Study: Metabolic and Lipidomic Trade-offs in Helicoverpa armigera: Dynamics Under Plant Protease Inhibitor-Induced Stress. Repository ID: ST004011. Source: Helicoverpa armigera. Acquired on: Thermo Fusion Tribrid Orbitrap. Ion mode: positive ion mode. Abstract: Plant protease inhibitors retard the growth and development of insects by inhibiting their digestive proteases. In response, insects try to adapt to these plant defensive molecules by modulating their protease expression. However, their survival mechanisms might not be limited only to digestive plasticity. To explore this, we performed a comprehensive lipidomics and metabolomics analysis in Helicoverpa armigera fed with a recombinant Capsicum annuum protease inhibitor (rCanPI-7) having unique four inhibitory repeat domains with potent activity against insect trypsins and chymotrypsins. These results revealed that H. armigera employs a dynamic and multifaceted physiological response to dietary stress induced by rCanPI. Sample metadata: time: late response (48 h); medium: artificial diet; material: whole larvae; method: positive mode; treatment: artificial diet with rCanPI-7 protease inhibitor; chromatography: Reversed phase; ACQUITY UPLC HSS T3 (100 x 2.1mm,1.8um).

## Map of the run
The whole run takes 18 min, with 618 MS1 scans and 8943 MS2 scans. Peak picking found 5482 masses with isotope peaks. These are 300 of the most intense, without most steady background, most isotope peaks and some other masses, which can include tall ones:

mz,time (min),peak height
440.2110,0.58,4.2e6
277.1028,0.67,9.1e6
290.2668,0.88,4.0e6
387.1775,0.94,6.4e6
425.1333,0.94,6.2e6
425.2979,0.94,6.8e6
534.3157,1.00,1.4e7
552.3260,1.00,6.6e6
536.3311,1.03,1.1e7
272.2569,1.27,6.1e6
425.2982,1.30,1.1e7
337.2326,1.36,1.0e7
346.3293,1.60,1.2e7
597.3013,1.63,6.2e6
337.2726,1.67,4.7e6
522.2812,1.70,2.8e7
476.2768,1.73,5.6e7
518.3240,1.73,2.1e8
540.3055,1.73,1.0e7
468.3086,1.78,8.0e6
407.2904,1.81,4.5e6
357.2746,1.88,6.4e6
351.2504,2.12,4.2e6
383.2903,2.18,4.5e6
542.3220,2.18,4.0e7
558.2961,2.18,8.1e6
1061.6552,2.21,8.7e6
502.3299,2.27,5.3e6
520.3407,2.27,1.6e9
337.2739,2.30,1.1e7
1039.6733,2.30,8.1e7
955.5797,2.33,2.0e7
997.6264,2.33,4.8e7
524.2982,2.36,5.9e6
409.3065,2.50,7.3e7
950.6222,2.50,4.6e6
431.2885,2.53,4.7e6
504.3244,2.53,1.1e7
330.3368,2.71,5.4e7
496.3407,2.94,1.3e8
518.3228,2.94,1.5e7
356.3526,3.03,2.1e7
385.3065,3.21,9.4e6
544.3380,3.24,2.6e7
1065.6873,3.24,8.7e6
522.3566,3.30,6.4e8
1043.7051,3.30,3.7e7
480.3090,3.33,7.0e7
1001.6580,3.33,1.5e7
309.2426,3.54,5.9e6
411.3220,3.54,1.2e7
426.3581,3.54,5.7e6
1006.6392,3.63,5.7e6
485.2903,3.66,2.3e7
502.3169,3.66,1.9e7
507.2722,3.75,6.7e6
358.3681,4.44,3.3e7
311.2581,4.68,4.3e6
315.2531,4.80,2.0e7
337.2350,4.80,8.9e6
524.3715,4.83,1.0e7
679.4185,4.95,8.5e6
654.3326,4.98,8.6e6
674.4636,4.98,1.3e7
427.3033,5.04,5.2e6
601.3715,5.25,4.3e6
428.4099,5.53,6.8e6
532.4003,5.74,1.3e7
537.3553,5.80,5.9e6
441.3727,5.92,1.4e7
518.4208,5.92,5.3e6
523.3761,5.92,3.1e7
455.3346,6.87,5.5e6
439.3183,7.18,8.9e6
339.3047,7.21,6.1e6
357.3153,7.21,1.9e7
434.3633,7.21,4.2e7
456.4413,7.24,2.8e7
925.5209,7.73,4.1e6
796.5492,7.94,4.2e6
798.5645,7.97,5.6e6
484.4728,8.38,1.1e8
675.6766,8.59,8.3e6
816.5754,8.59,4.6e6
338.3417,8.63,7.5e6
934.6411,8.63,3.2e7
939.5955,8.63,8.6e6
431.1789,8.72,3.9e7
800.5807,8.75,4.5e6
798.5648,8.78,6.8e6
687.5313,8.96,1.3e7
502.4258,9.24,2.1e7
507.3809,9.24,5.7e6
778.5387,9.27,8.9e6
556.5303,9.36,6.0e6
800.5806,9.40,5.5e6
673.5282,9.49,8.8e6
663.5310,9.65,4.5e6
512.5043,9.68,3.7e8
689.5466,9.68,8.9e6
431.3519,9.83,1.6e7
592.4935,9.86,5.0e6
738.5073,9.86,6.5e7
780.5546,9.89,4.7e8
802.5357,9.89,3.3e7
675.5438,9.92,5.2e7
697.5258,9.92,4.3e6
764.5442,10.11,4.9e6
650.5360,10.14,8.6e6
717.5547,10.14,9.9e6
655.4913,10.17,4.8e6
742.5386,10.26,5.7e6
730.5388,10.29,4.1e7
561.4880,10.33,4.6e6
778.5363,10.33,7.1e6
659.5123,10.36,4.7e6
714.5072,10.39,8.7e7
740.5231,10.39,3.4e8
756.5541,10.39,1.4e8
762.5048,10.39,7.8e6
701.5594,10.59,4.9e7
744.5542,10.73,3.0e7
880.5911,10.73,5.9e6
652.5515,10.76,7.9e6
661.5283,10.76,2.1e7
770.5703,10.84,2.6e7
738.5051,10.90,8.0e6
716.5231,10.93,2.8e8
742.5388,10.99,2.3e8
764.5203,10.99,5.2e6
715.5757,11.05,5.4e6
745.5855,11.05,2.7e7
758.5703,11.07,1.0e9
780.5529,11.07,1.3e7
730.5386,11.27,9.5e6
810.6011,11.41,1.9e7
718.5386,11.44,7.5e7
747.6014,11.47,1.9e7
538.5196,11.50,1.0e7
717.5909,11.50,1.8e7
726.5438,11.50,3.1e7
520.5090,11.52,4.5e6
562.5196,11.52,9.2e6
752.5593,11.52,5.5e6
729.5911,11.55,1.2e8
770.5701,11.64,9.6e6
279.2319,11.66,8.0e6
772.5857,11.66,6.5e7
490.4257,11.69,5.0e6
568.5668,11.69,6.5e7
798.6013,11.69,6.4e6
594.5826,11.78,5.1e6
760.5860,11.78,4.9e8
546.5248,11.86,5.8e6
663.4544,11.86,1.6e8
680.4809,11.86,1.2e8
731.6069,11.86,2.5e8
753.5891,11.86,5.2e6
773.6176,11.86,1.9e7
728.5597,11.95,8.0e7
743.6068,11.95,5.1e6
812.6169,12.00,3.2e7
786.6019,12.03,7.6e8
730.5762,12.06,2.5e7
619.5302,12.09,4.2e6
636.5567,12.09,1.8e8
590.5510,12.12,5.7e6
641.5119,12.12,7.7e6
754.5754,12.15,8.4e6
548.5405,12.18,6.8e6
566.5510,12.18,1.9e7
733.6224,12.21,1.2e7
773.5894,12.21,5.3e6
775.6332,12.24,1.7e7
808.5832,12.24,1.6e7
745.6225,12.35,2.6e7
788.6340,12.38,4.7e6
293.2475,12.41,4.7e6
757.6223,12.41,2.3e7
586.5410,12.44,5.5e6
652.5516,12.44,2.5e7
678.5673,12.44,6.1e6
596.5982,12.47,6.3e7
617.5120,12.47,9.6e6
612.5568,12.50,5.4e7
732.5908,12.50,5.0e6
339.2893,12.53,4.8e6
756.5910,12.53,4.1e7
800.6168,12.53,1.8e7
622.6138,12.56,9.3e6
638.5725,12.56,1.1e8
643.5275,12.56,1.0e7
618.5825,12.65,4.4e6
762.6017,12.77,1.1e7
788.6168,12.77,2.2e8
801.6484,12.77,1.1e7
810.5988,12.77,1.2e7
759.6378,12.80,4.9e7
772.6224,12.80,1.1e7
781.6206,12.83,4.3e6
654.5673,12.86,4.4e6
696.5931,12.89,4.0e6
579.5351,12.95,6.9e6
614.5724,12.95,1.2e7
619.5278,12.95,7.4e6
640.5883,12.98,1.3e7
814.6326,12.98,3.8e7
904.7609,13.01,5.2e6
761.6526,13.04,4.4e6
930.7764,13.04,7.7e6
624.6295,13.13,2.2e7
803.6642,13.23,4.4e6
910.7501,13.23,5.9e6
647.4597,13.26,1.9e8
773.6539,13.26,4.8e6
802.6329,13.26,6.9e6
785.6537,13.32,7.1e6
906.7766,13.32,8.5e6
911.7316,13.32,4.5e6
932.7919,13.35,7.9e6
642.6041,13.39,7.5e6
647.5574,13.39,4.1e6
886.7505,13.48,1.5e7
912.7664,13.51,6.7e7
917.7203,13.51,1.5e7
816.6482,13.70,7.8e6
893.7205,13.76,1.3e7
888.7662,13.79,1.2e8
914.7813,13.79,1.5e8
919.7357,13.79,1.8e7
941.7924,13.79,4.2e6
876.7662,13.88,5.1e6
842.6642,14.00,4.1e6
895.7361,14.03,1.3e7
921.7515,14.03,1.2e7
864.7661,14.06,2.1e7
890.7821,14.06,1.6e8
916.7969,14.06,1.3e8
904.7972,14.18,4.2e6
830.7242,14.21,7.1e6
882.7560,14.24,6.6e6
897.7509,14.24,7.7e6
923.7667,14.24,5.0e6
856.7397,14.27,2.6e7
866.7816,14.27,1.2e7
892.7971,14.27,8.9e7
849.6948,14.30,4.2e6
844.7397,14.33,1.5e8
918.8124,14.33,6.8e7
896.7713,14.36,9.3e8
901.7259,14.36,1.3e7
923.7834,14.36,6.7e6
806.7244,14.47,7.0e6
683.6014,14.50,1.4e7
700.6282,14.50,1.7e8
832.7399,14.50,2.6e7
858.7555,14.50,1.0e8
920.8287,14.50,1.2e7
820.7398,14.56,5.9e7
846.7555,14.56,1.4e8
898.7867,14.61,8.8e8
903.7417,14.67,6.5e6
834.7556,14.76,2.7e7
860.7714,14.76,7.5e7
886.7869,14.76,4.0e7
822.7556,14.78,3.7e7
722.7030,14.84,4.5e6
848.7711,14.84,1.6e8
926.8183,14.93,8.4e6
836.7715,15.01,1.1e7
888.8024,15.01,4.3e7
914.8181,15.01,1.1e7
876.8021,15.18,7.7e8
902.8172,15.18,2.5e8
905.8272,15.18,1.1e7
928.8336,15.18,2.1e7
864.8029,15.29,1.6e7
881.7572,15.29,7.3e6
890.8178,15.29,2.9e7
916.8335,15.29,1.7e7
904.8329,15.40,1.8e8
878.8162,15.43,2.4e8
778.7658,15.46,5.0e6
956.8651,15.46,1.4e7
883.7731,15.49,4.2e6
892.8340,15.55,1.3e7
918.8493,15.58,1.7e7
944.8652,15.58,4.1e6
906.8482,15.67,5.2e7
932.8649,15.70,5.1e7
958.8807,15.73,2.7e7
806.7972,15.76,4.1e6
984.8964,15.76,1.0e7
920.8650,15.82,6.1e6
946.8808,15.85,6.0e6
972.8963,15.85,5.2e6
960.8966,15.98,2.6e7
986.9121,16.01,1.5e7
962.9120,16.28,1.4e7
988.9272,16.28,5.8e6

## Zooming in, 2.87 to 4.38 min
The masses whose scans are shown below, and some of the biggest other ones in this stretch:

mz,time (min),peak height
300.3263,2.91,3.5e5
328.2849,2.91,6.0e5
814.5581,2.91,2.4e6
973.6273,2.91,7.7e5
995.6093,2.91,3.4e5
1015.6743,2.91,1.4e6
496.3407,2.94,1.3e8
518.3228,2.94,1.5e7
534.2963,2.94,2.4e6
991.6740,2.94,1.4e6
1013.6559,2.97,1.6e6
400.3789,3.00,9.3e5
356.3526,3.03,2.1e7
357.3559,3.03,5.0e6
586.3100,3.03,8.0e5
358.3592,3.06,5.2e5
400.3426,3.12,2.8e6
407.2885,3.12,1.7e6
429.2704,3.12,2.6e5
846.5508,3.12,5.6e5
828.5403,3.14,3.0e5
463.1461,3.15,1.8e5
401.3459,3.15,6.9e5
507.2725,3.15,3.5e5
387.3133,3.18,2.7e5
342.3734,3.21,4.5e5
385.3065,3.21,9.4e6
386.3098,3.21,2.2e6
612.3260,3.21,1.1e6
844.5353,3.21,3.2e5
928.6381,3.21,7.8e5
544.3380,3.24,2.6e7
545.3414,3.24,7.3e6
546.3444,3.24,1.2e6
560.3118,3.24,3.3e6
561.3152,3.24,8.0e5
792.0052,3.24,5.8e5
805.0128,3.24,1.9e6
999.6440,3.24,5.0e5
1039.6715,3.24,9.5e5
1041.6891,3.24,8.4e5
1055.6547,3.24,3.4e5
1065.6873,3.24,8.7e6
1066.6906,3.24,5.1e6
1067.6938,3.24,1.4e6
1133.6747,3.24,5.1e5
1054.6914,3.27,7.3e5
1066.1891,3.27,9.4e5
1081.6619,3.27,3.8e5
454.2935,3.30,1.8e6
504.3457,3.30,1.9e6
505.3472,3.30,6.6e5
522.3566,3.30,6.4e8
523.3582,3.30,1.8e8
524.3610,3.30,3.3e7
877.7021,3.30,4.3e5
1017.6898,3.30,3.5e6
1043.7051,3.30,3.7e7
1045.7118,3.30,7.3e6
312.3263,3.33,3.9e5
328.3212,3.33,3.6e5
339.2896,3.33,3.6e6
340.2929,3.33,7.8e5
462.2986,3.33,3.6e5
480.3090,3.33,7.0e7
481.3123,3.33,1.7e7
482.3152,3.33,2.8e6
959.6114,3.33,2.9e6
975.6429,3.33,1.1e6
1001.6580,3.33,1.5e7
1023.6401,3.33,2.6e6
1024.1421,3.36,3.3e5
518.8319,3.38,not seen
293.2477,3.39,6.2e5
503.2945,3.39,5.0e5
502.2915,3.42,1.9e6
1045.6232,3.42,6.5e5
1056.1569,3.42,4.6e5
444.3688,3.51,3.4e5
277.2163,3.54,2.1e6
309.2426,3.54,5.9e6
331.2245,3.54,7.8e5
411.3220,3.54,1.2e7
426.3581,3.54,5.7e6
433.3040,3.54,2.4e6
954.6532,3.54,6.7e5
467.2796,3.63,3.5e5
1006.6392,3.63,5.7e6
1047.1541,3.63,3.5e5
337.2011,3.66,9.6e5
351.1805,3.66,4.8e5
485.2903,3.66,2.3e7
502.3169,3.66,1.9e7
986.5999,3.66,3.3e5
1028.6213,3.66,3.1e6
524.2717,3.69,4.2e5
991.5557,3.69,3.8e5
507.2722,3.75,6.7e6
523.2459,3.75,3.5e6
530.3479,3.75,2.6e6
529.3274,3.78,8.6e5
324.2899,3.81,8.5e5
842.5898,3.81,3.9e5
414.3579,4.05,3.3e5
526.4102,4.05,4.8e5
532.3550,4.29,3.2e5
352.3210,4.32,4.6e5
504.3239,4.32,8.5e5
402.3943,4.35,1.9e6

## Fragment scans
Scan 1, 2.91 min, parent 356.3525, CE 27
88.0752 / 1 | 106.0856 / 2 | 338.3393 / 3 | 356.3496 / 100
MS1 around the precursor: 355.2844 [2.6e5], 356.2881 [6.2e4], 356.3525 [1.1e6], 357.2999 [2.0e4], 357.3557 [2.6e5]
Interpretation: Tentatively n-oleyldiethanolamine, CCCCCCCCC=CCCCCCCCCN(CCO)CCO or a related isomer (C22H45NO2, [M+H]+).
Peak formulas, by exact mass: m/z 88.0752 C4H10NO+; m/z 106.0856 C4H12NO2+; m/z 338.3393 C22H44NO+; m/z 356.3496 C22H46NO2+ (precursor)

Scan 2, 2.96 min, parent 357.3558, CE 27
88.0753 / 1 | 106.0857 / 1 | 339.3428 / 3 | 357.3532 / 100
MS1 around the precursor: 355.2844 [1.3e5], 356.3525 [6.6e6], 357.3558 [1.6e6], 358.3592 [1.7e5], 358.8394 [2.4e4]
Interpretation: Ion formula C22H46NO2+; adduct and structure open. The selected precursor is its M+1 isotope peak.

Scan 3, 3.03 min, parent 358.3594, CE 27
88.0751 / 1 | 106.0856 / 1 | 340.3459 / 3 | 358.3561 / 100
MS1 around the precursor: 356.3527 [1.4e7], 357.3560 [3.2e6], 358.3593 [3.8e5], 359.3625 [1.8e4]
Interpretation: Tentative composition C22H46NO2+. The selected precursor is its M+2 isotope peak.

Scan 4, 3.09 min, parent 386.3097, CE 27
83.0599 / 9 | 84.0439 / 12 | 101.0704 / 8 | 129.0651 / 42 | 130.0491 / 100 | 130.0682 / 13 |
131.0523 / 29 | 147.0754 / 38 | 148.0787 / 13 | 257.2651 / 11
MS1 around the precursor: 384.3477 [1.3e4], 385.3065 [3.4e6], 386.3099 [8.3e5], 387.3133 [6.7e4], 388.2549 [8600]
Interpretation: Likely Gln-C16:0, CCCCCCCCCCCCCCCC(=O)NC(CCC(N)=O)C(=O)O or a close isomer (C21H40N2O4, [M+H]+). Class: Carboxylic acids and derivatives. The selected precursor is its M+1 isotope peak.

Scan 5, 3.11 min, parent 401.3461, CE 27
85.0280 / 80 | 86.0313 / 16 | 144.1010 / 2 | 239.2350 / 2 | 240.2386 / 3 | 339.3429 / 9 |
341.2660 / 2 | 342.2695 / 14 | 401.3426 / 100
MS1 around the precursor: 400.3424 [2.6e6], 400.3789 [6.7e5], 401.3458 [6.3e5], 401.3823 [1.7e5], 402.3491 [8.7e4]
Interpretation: Ion formula C23H46NO4+; adduct and structure open. The selected precursor is its M+1 isotope peak.

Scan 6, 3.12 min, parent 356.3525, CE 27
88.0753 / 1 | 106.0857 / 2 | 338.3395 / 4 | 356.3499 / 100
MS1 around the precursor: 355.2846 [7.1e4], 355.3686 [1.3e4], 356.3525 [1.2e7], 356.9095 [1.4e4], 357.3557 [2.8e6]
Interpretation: Tentatively n-oleyldiethanolamine, CCCCCCCCC=CCCCCCCCCN(CCO)CCO or a related isomer (C22H45NO2, [M+H]+).
Peak formulas, by exact mass: m/z 88.0753 C4H10NO+; m/z 106.0857 C4H12NO2+; m/z 338.3395 C22H44NO+; m/z 356.3499 C22H46NO2+ (precursor)

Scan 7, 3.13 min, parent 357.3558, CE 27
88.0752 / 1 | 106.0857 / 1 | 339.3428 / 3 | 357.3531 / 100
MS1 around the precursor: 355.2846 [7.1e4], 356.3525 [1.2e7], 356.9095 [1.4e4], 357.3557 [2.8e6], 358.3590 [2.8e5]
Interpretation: Ion formula C22H46NO2+; adduct and structure open. The selected precursor is its M+1 isotope peak.

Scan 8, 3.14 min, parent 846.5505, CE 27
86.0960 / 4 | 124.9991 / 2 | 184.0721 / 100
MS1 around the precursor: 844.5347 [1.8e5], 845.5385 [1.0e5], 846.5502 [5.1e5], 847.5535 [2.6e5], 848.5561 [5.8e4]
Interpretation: Tentatively CCC=CCC(O)C=CC1OC(O)CC(O)C1CC=CCCCC(=O)OC(COC(=O)CCCCCCCCCCCCCCC)COP(=O)([O-])OCC[N+](C)(C)C or a related isomer (C44H80NO12P, [M+H]+).
Peak formulas, by exact mass: m/z 184.0721 C5H15NO4P+

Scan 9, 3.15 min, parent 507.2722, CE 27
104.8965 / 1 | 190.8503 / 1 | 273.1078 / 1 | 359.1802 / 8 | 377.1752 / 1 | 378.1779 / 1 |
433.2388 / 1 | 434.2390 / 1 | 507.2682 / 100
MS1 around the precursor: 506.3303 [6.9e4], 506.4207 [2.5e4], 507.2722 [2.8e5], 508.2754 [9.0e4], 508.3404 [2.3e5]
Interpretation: Tentatively CCCc1ccc(C2OC(C(O)CO)C3OC(c4ccc(CCC)cc4)OC(CCC)C3O2)cc1 (C29H40O6, [M+Na]+).
Peak formulas, by exact mass: m/z 273.1078 C14H18NaO4+; m/z 359.1802 C19H28NaO5+; m/z 378.1779 C22H27NaO4+•; m/z 507.2682 C29H40NaO6+ (precursor)
Ranked candidates for C29H40O6 [M+Na]+: CCCc1ccc(C2OC(C(O)CO)C3OC(c4ccc(CCC)cc4)OC(CCC)C3O2)cc1 69%; other 31%

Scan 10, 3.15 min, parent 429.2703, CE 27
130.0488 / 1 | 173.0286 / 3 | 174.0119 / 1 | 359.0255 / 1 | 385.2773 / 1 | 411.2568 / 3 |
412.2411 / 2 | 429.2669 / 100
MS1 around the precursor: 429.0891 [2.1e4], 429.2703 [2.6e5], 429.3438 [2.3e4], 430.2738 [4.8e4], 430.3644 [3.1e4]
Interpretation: Mass differences fit NH3 to 412.2411, H2O to 411.2568, CO2 to 385.2773. Fragments with one fitting formula: 130.0488 C5H8NO3+.

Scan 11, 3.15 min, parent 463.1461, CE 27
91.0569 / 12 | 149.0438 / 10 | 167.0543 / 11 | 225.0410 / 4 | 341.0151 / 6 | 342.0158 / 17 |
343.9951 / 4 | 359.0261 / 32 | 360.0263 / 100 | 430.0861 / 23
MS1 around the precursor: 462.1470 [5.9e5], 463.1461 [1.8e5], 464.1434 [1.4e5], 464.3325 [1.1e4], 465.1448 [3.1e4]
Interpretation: Likely siloxane background ion. This scan alone may not settle the call.

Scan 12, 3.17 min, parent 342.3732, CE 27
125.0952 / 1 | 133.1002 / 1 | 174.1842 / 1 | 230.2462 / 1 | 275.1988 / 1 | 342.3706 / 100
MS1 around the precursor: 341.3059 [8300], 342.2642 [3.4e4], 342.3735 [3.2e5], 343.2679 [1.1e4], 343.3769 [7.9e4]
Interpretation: Ion formula C22H48NO+; adduct and structure open.
Peak formulas, by exact mass: m/z 174.1842 C10H24NO+; m/z 230.2462 C14H32NO+; m/z 342.3706 C22H48NO+ (precursor)

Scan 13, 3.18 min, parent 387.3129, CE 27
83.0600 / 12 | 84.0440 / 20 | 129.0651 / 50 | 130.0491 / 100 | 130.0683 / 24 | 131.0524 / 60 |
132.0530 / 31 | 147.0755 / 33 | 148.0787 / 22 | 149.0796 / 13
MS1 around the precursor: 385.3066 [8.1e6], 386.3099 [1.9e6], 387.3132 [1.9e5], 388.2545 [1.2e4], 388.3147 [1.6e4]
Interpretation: Tentatively Gln-C16:0, CCCCCCCCCCCCCCCC(=O)NC(CCC(N)=O)C(=O)O or a related isomer (C21H40N2O4, [M+H]+). The selected precursor is its M+2 isotope peak.

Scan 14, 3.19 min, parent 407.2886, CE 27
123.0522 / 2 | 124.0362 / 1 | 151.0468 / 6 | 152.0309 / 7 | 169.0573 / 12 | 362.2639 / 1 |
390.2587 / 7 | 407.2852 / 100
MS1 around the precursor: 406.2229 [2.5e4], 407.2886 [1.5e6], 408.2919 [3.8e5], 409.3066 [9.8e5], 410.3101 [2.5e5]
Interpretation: C21H40N2O4, [M+Na]+: Gln-C16:0 or an isomer (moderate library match). CCCCCCCCCCCCCCCC(=O)NC(CCC(N)=O)C(=O)O Chain, branch and double-bond positions are not determined.
Peak formulas, by exact mass: m/z 123.0522 C4H8N2NaO+; m/z 124.0362 C4H7NNaO2+; m/z 151.0468 C5H8N2NaO2+; m/z 152.0309 C5H7NNaO3+; m/z 169.0573 C5H10N2NaO3+; m/z 407.2852 C21H40N2NaO4+ (precursor)

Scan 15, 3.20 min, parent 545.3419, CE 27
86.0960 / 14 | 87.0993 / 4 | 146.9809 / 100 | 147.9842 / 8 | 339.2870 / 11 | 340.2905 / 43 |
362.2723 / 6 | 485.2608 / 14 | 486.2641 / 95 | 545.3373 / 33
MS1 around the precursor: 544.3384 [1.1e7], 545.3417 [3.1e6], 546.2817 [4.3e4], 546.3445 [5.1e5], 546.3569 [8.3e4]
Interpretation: [M+Na]+ of LPC 18:1, C26H52NO7P. The selected precursor is its M+1 isotope peak.

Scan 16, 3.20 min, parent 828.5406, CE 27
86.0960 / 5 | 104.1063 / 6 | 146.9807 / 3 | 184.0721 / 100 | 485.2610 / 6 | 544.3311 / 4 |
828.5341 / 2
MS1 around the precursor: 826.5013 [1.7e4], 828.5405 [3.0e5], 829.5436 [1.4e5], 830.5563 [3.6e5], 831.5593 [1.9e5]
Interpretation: Likely the lipid PC 36:5;O3 (C44H78NO11P, [M+H]+).
Peak formulas, by exact mass: m/z 86.0960 C5H12N+; m/z 104.1063 C5H14NO+; m/z 184.0721 C5H15NO4P+; m/z 828.5341 C44H79NO11P+ (precursor)

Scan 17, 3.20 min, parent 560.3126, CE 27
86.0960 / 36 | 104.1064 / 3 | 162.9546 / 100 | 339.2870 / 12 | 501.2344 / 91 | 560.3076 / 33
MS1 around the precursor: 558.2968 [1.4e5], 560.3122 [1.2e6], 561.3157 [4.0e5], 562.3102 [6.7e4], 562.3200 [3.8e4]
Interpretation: Likely the lipid LPC 18:1 (C26H52NO7P, [M+K]+).
Peak formulas, by exact mass: m/z 86.0960 C5H12N+; m/z 162.9546 C2H5KO4P+; m/z 339.2870 C21H39O3+; m/z 501.2344 C23H43KO7P+; m/z 560.3076 C26H52KNO7P+ (precursor)

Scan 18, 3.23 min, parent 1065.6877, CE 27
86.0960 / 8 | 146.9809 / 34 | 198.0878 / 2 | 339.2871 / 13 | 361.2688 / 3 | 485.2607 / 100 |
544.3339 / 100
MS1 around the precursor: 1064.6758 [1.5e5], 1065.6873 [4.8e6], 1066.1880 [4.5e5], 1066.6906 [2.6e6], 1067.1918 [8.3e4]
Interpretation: Appears at about the same time as scan 17, and together they fit one molecule, C26H52NO7P, as [M+K]+ there and [2M+Na]+ here. The ion is then C52H104N2NaO14P2+.
Peak formulas, by exact mass: m/z 86.0960 C5H12N+; m/z 146.9809 C2H5NaO4P+

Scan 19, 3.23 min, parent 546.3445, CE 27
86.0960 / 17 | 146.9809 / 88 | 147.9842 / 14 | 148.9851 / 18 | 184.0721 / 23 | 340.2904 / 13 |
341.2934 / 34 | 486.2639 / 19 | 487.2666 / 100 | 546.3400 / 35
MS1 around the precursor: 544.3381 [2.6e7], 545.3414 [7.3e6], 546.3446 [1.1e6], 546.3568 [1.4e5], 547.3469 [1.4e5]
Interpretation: Ion formula C26H52NNaO7P+; adduct and structure open. Class: Glycerophospholipids. The selected precursor is its M+2 isotope peak.

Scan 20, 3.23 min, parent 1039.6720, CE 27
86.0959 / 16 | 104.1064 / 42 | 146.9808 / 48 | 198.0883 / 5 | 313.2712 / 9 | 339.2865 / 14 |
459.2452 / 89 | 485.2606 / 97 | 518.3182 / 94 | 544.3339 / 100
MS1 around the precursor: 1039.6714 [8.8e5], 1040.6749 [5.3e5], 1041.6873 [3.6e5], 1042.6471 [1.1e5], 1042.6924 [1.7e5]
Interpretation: Tentative composition C52H101N2O14P2+. This ion alone may not settle the call.
Peak formulas, by exact mass: m/z 86.0959 C5H12N+; m/z 104.1064 C5H14NO+; m/z 198.0883 C6H17NO4P+; m/z 313.2712 C19H37O3+; m/z 339.2865 C21H39O3+

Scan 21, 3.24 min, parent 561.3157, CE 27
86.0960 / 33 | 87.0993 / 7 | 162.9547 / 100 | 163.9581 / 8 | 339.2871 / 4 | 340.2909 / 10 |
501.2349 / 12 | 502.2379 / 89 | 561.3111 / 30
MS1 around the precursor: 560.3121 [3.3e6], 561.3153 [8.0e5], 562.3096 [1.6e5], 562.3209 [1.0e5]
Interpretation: Likely the lipid LPC 18:1 (C26H52NO7P, [M+K]+). The selected precursor is its M+1 isotope peak.

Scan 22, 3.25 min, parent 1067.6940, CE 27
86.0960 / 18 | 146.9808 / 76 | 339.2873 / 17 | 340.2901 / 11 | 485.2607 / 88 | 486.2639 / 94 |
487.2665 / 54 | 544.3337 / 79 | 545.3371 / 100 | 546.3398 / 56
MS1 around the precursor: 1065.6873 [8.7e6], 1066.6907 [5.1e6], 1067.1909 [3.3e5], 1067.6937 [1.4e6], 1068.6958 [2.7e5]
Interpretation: Ion formula C52H104N2NaO14P2+; adduct and structure open. The selected precursor is its M+2 isotope peak.

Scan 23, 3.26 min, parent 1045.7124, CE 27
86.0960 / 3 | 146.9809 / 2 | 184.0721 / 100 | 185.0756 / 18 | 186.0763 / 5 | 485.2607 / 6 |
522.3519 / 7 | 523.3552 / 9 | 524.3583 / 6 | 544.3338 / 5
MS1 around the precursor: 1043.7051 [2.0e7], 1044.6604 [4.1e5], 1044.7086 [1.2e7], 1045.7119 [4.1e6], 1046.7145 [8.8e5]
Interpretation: Ion formula C52H105N2O14P2+; adduct and structure open. The selected precursor is its M+2 isotope peak.

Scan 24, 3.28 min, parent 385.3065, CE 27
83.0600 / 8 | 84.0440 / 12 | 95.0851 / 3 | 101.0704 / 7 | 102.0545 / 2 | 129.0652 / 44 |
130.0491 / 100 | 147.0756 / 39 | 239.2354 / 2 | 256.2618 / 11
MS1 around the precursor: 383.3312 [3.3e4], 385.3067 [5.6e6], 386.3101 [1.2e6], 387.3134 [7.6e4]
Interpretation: Putatively Gln-C16:0 (C21H40N2O4, [M+H]+): CCCCCCCCCCCCCCCC(=O)NC(CCC(N)=O)C(=O)O Branching and double-bond position are not determined by this spectrum.
Peak formulas, by exact mass: m/z 83.0600 C4H7N2+; m/z 84.0440 C4H6NO+; m/z 95.0851 C7H11+; m/z 101.0704 C4H9N2O+; m/z 102.0545 C4H8NO2+; m/z 129.0652 C5H9N2O2+; m/z 130.0491 C5H8NO3+; m/z 147.0756 C5H11N2O3+; m/z 239.2354 C16H31O+; m/z 256.2618 C16H34NO+

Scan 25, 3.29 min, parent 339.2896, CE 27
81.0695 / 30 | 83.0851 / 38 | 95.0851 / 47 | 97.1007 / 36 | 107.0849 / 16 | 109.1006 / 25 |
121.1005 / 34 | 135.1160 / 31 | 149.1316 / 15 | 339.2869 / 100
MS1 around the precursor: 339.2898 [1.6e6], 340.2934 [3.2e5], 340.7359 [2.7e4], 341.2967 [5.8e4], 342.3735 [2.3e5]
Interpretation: Ion formula C21H39O3+; adduct and structure open. Class: Glycerolipids.
Peak formulas, by exact mass: m/z 81.0695 C6H9+; m/z 83.0851 C6H11+; m/z 95.0851 C7H11+; m/z 97.1007 C7H13+; m/z 107.0849 C8H11+; m/z 109.1006 C8H13+; m/z 121.1005 C9H13+; m/z 135.1160 C10H15+; m/z 149.1316 C11H17+; m/z 339.2869 C21H39O3+ (precursor)

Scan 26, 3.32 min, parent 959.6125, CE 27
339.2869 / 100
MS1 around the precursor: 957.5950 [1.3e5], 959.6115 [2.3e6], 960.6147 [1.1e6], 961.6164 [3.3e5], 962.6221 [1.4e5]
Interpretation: Tentative composition C46H93N2O14P2+. Class: Glycerophospholipids.
Peak formulas, by exact mass: m/z 339.2869 C21H39O3+

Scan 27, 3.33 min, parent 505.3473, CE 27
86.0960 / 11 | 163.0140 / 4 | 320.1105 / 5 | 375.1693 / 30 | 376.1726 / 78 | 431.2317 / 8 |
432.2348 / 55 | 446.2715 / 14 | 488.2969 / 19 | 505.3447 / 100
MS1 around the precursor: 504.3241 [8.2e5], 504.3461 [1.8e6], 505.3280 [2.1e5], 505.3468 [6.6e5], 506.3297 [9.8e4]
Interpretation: Mass differences fit C3H9N to 446.2715. Fragments with one fitting formula: 86.0960 C5H12N+.

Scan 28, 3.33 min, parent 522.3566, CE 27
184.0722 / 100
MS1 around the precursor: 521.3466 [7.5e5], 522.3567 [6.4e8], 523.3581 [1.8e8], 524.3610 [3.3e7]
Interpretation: Comes out with scan 17, and the two masses fit one molecule, C26H52NO7P, as [M+K]+ there and [M+H]+ here. That would make the ion C26H53NO7P+.
Peak formulas, by exact mass: m/z 184.0722 C5H15NO4P+

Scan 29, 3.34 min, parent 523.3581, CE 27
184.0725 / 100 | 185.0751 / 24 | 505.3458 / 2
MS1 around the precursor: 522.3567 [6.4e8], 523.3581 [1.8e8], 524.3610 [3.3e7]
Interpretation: Ion formula C26H53NO7P+; adduct and structure open. Class: Glycerophospholipids. The selected precursor is its M+1 isotope peak.

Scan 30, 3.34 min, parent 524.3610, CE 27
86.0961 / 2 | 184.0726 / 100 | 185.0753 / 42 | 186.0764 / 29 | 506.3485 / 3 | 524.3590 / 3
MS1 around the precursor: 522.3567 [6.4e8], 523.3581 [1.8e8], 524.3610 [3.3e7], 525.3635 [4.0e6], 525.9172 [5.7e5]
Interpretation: Ion formula C26H53NO7P+; adduct and structure open. Class: Glycerophospholipids. The selected precursor is its M+2 isotope peak.

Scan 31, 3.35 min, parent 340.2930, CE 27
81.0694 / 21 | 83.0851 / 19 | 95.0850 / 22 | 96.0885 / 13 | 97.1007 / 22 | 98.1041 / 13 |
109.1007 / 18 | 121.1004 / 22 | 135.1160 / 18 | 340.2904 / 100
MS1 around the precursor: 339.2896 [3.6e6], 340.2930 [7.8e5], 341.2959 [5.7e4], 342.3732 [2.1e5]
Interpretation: [M+H-H2O]+ of MG 18:1, C21H40O4. The selected precursor is its M+1 isotope peak.

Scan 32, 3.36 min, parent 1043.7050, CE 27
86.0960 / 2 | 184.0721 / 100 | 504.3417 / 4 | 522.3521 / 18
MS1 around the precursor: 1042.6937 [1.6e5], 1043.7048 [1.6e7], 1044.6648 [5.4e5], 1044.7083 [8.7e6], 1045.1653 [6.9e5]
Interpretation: Ion formula C52H105N2O14P2+; adduct and structure open. Class: Glycerophospholipids.
Peak formulas, by exact mass: m/z 184.0721 C5H15NO4P+; m/z 504.3417 C26H51NO6P+

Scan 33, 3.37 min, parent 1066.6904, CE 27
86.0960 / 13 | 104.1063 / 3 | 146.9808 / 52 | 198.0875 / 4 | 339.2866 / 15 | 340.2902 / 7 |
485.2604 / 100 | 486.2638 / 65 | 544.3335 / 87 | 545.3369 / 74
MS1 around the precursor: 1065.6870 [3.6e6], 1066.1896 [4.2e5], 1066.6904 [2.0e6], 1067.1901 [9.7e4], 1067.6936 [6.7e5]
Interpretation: Ion formula C52H104N2NaO14P2+; adduct and structure open. The selected precursor is its M+1 isotope peak.

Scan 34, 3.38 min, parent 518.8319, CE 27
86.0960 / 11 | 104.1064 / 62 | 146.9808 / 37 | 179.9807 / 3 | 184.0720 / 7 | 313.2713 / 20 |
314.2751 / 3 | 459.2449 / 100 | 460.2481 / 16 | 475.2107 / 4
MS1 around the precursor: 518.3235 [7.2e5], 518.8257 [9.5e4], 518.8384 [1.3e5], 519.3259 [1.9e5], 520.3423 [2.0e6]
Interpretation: Fragments with one fitting formula: 104.1064 C5H14NO+, 86.0960 C5H12N+. Possible markers: 104.1064 (choline).

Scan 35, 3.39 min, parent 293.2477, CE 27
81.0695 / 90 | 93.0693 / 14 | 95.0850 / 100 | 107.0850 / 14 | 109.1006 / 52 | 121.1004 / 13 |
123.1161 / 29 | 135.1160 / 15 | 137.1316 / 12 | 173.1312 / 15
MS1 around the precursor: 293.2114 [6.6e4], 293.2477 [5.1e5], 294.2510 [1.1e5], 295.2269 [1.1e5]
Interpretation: Likely formula C19H32O2 ([M+H]+, ion C19H33O2+). Class: Fatty Acyls.
Peak formulas, by exact mass: m/z 81.0695 C6H9+; m/z 93.0693 C7H9+; m/z 95.0850 C7H11+; m/z 107.0850 C8H11+; m/z 109.1006 C8H13+; m/z 121.1004 C9H13+; m/z 123.1161 C9H15+; m/z 135.1160 C10H15+; m/z 137.1316 C10H17+

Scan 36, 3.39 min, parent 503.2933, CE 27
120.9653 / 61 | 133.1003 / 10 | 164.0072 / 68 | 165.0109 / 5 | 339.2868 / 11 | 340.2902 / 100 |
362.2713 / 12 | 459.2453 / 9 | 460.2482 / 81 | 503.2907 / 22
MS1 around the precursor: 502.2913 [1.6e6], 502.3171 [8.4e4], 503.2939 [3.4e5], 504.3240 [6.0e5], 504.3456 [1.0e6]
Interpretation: Ion formula C23H46NNaO7P+; adduct and structure open. The selected precursor is its M+1 isotope peak.

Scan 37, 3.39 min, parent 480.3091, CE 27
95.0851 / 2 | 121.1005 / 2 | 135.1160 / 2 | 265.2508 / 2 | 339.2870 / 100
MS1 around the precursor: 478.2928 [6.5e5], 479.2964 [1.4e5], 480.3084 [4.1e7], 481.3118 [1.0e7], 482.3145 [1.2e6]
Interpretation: [M+H]+ of LPE 18:1, C23H46NO7P (rule-based lipid annotation).
Peak formulas, by exact mass: m/z 339.2870 C21H39O3+

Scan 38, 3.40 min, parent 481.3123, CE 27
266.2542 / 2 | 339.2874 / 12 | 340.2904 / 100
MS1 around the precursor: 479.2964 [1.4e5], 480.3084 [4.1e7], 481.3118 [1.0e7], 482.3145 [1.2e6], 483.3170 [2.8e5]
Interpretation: Ion formula C23H47NO7P+; adduct and structure open. The selected precursor is its M+1 isotope peak.

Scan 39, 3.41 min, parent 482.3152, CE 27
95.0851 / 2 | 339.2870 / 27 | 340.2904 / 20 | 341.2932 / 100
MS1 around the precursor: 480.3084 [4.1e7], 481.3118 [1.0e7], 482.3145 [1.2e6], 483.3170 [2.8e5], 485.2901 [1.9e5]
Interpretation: Ion formula C23H47NO7P+; adduct and structure open. The selected precursor is its M+2 isotope peak.

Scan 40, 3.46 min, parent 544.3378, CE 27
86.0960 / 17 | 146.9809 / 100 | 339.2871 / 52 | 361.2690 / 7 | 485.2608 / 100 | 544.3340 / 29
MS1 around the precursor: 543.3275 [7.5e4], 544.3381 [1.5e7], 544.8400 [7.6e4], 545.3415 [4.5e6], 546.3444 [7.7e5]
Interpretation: This mass peaks at the same time as that of scan 17, and together they fit one molecule, C26H52NO7P, as [M+K]+ there and [M+Na]+ here. So this ion is probably C26H52NNaO7P+.
Peak formulas, by exact mass: m/z 86.0960 C5H12N+; m/z 146.9809 C2H5NaO4P+; m/z 339.2871 C21H39O3+; m/z 361.2690 C21H38NaO3+; m/z 485.2608 C23H43NaO7P+; m/z 544.3340 C26H52NNaO7P+ (precursor)

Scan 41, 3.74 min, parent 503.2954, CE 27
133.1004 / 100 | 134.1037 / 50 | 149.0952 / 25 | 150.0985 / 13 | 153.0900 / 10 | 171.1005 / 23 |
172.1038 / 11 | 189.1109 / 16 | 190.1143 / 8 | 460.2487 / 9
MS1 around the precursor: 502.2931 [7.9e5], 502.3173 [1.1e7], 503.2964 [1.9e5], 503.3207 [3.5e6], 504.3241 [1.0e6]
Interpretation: Likely the lipid LPE 18:1 (C23H46NO7P, [M+Na]+). The selected precursor is its M+1 isotope peak. The spectrum may be mixed.

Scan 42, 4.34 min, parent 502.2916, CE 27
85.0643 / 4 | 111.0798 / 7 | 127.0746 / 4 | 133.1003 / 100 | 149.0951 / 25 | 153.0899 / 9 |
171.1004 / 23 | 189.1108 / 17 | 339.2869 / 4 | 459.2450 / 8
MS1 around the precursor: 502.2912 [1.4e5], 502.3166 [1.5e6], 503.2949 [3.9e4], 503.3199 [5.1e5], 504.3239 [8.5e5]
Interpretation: Likely formula C23H46NO7P ([M+Na]+, ion C23H46NNaO7P+). Class: Glycerophospholipids. This scan alone may not settle the call. The spectrum may be mixed.
Peak formulas, by exact mass: m/z 85.0643 C5H9O+; m/z 111.0798 C7H11O+; m/z 133.1003 C10H13+; m/z 149.0951 C10H13O+; m/z 153.0899 C9H13O2+; m/z 171.1004 C9H15O3+; m/z 189.1108 C9H17O4+; m/z 339.2869 C21H39O3+; m/z 459.2450 C21H41NaO7P+

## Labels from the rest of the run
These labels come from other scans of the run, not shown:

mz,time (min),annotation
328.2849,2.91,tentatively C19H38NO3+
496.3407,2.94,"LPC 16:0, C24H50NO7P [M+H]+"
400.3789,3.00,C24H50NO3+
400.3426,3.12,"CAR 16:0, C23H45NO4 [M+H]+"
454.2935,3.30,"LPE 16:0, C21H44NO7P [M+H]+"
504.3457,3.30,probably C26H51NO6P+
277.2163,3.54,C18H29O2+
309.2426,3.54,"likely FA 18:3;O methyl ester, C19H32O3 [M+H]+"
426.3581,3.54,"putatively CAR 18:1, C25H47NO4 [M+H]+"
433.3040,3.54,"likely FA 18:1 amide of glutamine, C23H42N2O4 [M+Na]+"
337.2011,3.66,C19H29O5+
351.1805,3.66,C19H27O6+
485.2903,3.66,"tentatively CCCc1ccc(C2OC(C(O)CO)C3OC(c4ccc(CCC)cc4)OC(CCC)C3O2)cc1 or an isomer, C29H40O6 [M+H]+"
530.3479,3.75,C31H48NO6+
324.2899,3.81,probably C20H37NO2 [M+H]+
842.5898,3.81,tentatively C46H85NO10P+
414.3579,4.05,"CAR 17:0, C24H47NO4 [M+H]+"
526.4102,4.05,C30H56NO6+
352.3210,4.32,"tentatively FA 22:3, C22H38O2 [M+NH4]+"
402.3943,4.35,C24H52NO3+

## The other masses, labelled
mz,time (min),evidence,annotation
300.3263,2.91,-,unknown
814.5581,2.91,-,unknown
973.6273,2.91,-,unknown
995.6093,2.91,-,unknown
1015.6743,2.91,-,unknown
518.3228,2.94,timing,probably [M+Na]+ of the molecule that gives 496.3407 (LPC 16:0)
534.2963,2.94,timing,probably [M+K]+ of the molecule that gives 496.3407 (LPC 16:0)
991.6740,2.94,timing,probably [2M+H]+ of the molecule that gives 496.3407 (LPC 16:0)
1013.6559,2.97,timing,probably [2M+Na]+ of the molecule that gives 496.3407 (LPC 16:0)
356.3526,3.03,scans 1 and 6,"tentatively n-oleyldiethanolamine or an isomer, C22H45NO2 [M+H]+, usually a lab contaminant"
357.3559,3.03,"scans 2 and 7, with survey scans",probably an isotope peak of 356.3526
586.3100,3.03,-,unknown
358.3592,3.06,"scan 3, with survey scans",probably an isotope peak of 356.3526
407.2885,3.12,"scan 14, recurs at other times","tentatively Gln-C16:0 or an isomer, C21H40N2O4 [M+Na]+ (perhaps background, or a peak's tail)"
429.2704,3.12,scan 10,unknown
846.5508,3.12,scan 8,"tentatively CCC=CCC(O)C=CC1OC(O)CC(O)C1CC=CCCCC(=O)OC(COC(=O)CCCCCCCCCCCCCCC)COP(=O)([O-])OCC[N+](C)(C)C or an isomer, C44H80NO12P [M+H]+"
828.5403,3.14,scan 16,"likely PC 36:5;O3, C44H78NO11P [M+H]+"
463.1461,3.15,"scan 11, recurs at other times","probably a siloxane background ion (perhaps background, or a peak's tail)"
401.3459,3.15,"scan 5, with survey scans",probably an isotope peak of 400.3426
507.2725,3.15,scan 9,"tentatively CCCc1ccc(C2OC(C(O)CO)C3OC(c4ccc(CCC)cc4)OC(CCC)C3O2)cc1, C29H40O6 [M+Na]+"
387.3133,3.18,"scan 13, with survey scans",probably an isotope peak of 385.3065
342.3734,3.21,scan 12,C22H48NO+
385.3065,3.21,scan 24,"putatively Gln-C16:0 or an isomer, C21H40N2O4 [M+H]+"
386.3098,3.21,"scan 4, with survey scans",probably an isotope peak of 385.3065
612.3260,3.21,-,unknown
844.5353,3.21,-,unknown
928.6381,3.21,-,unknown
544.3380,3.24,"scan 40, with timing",probably [M+Na]+ of the molecule that gives 560.3118 (likely LPC 18:1)
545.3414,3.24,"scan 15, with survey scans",probably an isotope peak of 544.3380
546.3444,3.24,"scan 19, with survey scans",probably an isotope peak of 544.3380
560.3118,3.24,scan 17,"likely LPC 18:1, C26H52NO7P [M+K]+"
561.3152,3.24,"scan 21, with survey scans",probably an isotope peak of 560.3118
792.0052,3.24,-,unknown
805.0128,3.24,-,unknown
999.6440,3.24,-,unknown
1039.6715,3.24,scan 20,tentatively C52H101N2O14P2+
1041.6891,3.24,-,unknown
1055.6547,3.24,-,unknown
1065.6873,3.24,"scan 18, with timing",probably [2M+Na]+ of the molecule that gives 560.3118 (likely LPC 18:1)
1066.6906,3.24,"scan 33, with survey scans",probably an isotope peak of 1065.6873
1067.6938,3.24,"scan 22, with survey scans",probably an isotope peak of 1065.6873
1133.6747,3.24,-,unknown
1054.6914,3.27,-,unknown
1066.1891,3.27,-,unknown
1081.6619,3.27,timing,probably [2M+K]+ of the molecule that gives 560.3118 (likely LPC 18:1)
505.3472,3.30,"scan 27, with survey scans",probably an isotope peak of 504.3457
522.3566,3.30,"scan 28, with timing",probably [M+H]+ of the molecule that gives 560.3118 (likely LPC 18:1)
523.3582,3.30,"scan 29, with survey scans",probably an isotope peak of 522.3566
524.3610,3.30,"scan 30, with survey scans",probably an isotope peak of 522.3566
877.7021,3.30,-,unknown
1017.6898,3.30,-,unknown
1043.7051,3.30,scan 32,C52H105N2O14P2+
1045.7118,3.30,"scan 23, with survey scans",probably an isotope peak of 1043.7051
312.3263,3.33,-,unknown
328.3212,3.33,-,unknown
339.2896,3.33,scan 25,C21H39O3+
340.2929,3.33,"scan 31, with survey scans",probably an isotope peak of 339.2896
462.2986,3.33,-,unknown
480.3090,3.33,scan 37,"LPE 18:1, C23H46NO7P [M+H]+"
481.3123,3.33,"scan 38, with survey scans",probably an isotope peak of 480.3090
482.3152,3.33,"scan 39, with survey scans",probably an isotope peak of 480.3090
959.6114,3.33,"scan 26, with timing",probably [2M+H]+ of the molecule that gives 480.3090 (LPE 18:1)
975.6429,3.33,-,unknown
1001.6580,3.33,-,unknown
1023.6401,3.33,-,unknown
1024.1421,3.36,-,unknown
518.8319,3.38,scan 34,unknown
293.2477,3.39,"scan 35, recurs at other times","probably C19H32O2 [M+H]+ (perhaps background, or a peak's tail)"
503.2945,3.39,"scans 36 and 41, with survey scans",probably an isotope peak of 502.2915
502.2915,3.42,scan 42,probably C23H46NO7P [M+Na]+ (the spectrum may be mixed)
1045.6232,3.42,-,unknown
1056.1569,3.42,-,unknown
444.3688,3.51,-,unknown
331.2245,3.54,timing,probably [M+Na]+ of the molecule that gives 309.2426 (likely FA 18:3;O methyl ester)
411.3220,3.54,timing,probably [M+H]+ of the molecule that gives 433.3040 (likely FA 18:1 amide of glutamine)
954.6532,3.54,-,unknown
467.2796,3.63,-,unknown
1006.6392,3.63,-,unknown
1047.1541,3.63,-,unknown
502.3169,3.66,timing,probably [M+NH4]+ of the molecule that gives 485.2903 (C29H40O6)
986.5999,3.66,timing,probably [2M+NH4]+ of the molecule that gives 485.2903 (C29H40O6)
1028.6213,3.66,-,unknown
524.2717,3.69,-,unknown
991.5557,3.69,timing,probably [2M+Na]+ of the molecule that gives 485.2903 (C29H40O6)
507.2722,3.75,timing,probably [M+Na]+ of the molecule that gives 485.2903 (C29H40O6)
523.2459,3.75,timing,probably [M+K]+ of the molecule that gives 485.2903 (C29H40O6)
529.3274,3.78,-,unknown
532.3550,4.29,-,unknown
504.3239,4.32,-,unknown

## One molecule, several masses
- At 2.94 min, 5 masses probably come from one molecule, LPC 16:0 (C24H50NO7P): 496.3407 [M+H]+, 518.3228 [M+Na]+, 534.2963 [M+K]+, 991.6740 [2M+H]+ and 1013.6559 [2M+Na]+.
- At 3.24 min, 5 masses probably come from one molecule, likely LPC 18:1 (C26H52NO7P): 560.3118 [M+K]+, 522.3566 [M+H]+, 544.3380 [M+Na]+, 1065.6873 [2M+Na]+ and 1081.6619 [2M+K]+.
- At 3.33 min, 2 masses probably come from one molecule, LPE 18:1 (C23H46NO7P): 480.3090 [M+H]+ and 959.6114 [2M+H]+.
- At 3.54 min, 2 masses probably come from one molecule, likely FA 18:3;O methyl ester (C19H32O3): 309.2426 [M+H]+ and 331.2245 [M+Na]+.
- At 3.54 min, 2 masses probably come from one molecule, likely FA 18:1 amide of glutamine (C23H42N2O4): 433.3040 [M+Na]+ and 411.3220 [M+H]+.
- At 3.66 min, 6 masses probably come from one molecule, tentatively CCCc1ccc(C2OC(C(O)CO)C3OC(c4ccc(CCC)cc4)OC(CCC)C3O2)cc1 or an isomer (C29H40O6): 485.2903 [M+H]+, 507.2722 [M+Na]+, 502.3169 [M+NH4]+, 523.2459 [M+K]+, 991.5557 [2M+Na]+ and 986.5999 [2M+NH4]+.